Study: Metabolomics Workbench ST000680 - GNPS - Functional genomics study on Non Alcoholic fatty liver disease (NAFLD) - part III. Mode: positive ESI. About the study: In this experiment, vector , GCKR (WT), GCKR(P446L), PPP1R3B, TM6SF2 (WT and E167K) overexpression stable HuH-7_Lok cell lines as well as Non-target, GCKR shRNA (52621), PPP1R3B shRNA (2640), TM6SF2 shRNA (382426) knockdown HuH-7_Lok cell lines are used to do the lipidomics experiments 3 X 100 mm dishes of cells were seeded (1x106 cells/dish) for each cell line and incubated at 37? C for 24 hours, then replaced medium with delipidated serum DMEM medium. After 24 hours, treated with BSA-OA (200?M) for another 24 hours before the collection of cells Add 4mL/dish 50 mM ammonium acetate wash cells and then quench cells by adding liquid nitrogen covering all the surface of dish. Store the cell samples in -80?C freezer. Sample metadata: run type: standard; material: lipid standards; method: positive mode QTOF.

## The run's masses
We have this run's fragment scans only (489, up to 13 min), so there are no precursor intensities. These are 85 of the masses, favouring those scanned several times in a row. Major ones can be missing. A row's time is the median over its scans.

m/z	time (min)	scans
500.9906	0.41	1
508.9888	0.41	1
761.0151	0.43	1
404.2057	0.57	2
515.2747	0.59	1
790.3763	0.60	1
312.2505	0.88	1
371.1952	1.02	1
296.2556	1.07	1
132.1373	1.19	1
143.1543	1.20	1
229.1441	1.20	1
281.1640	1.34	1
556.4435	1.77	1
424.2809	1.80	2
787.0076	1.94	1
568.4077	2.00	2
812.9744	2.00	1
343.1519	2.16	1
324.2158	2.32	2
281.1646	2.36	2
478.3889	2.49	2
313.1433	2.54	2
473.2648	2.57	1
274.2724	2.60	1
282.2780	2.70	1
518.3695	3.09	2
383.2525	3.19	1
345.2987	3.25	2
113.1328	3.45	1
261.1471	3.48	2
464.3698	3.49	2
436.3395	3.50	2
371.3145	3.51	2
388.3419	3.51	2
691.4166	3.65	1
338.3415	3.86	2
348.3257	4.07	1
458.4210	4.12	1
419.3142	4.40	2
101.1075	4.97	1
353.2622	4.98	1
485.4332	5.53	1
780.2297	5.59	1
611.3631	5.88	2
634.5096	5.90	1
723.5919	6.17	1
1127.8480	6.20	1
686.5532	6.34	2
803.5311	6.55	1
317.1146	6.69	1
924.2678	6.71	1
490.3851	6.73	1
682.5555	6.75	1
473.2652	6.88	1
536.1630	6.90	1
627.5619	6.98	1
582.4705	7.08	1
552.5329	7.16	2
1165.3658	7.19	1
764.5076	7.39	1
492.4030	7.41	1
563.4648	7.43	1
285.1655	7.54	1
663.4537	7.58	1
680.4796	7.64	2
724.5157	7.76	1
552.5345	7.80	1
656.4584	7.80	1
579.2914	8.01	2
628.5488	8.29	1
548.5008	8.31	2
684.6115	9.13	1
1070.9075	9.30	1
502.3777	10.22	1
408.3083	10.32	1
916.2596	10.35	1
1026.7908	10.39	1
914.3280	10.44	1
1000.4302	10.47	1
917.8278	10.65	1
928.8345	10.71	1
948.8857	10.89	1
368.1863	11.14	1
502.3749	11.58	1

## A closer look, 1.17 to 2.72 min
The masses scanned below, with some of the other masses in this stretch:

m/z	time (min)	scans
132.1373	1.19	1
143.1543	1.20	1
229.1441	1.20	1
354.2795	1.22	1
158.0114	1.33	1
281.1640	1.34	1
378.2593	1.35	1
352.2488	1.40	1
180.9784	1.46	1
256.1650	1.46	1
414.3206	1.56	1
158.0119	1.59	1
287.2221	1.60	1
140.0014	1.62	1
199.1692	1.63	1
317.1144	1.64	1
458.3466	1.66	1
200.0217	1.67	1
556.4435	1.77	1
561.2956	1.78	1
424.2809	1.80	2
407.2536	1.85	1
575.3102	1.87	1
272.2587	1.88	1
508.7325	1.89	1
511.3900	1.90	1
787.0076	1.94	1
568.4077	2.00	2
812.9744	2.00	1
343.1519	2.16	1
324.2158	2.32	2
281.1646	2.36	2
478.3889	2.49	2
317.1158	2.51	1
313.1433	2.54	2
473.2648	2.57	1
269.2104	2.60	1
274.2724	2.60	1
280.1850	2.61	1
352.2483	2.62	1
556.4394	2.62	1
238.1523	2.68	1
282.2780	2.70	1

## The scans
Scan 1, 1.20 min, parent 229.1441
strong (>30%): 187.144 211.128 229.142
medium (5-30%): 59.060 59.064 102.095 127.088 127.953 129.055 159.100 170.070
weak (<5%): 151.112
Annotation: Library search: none. No confident formula. Precursor loses C3H9N to 170.070.

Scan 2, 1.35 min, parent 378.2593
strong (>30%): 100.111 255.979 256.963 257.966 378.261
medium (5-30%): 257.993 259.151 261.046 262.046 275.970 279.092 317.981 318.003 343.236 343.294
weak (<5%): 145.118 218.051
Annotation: The ion is C20H37NNaO4+. Another ion of the same compound would help confirm this.

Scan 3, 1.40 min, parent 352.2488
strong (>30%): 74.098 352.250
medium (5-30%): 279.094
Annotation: The ion is C20H34NO4+. This scan alone may not settle the call.

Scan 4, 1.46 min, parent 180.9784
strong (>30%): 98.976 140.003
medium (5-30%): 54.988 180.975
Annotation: Reads as inorganic or metal-containing ion. (p = 0.80)

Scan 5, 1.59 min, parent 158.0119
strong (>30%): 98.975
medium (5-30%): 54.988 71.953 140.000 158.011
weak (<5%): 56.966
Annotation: Reads as inorganic or metal-containing ion. (p = 0.80)

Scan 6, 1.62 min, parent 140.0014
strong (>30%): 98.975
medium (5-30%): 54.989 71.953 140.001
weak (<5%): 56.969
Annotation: Reads as inorganic or metal-containing ion. (p = 0.80)

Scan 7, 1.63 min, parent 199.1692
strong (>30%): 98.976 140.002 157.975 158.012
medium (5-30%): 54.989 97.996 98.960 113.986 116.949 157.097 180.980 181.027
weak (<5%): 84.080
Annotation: Best ion formula, uncertain: C12H23O2+. This spectrum alone may not be enough to confirm it. Much of the strong signal is not assigned to this ion.

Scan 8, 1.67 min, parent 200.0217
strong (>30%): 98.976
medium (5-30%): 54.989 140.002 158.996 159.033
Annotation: Reads as calcium adduct ion (CaC6H10NO4+). (p = 0.80)

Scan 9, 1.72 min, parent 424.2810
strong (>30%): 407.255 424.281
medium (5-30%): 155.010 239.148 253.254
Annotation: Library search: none. Tentative formulas, best first: C20H43NO6P+ 0.80; C25H39NNaO3+ 0.08. Assuming C20H43NO6P+: assigned product ions: 407.255 C20H40O6P+, 253.254 C17H33O+, 155.010 C3H8O5P+. Precursor loses NH3 to 407.255.

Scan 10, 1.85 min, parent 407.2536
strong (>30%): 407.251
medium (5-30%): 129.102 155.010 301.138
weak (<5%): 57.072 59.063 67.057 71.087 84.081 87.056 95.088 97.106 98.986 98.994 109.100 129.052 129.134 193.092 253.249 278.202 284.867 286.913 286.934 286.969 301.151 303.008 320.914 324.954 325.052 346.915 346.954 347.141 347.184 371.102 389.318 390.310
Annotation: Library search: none. No confident formula. Small ions: 87.056 C3H7N2O+, 84.081 C5H10N+.

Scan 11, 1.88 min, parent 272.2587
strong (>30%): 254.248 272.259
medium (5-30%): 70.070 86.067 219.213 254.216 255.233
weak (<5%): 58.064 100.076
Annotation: Best ion formula, uncertain: C16H34NO2+. (p = 0.80).
Annotated peaks:
- 272.259 C16H34NO2+ precursor
- 255.233 C16H31O2+ (NH3 lost)
- 254.248 C16H32NO+ (H2O lost)
- 100.076 C5H10NO+
- 58.064 C3H8N+

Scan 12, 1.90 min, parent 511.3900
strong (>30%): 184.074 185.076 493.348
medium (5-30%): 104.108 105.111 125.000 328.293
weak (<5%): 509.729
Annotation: C25H56N2O6P+; most likely C25H52NO6P as [M+NH4]+. No structure assigned. (p = 0.75). Class: Glycerophospholipids.
Annotated peaks:
- 184.074 C5H15NO4P+
- 125.000 C2H6O4P+
- 104.108 C5H14NO+

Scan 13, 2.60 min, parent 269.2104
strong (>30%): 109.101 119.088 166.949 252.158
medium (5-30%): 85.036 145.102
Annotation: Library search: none. No confident formula. Small ions: 109.101 C8H13+.

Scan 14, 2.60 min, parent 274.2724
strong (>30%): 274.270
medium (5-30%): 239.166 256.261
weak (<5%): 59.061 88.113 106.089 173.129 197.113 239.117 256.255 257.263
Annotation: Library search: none. No confident formula. Precursor loses H2O to 256.261. Small ions: 88.113 C5H14N+, 59.061 C2H7N2+.

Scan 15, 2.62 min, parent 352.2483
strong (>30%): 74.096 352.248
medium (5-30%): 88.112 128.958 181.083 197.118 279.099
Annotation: The ion is C20H34NO4+. (p = 0.95).
Annotated peaks:
- 352.248 C20H34NO4+ precursor
- 197.118 C11H17O3+
- 88.112 C5H14N+
- 74.096 C4H12N+

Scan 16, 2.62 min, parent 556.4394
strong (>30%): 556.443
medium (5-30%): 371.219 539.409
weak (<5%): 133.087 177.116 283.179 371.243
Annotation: Best ion formula, uncertain: C28H62NO9+. This spectrum alone may not be enough to confirm it.

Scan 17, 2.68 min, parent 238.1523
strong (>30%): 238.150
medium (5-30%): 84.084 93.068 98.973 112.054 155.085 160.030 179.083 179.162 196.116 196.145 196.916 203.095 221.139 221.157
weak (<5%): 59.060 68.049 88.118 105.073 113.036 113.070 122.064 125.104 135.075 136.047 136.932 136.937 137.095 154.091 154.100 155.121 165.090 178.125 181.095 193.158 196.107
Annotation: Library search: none. No confident formula. Precursor loses C3H6 to 196.107. Small ions: 59.060 C2H7N2+.

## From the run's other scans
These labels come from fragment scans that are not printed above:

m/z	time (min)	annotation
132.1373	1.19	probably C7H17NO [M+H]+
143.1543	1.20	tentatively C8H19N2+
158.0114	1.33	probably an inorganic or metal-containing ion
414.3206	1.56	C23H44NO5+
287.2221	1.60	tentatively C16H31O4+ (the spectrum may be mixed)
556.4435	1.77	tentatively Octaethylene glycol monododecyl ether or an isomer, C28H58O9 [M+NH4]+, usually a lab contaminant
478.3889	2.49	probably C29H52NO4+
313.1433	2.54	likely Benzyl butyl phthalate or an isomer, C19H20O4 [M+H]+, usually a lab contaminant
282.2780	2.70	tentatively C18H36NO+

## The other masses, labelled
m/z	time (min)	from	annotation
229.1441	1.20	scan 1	unknown
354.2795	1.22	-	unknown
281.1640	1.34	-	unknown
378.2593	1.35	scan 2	probably C20H37NNaO4+
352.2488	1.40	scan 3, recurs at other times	probably C20H34NO4+ (perhaps background, or a peak's tail)
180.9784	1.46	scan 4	probably an inorganic or metal-containing ion
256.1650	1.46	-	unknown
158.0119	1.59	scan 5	probably an inorganic or metal-containing ion
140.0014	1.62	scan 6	probably an inorganic or metal-containing ion
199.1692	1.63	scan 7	tentatively C12H23O2+ (the spectrum may be mixed)
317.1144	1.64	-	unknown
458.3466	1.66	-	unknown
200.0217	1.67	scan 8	probably a calcium adduct ion
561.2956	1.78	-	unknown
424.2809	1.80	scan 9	unknown
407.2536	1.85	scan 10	unknown
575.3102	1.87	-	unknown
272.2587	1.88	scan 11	tentatively C16H34NO2+
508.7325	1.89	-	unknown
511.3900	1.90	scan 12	probably C25H52NO6P [M+NH4]+
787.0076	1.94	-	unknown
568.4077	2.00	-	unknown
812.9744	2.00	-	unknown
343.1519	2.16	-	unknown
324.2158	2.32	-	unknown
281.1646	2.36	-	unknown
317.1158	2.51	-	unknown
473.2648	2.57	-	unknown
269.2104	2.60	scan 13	unknown
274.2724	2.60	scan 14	unknown
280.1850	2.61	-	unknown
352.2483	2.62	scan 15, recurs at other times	C20H34NO4+ (perhaps background, or a peak's tail)
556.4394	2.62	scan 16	tentatively C28H62NO9+
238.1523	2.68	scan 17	unknown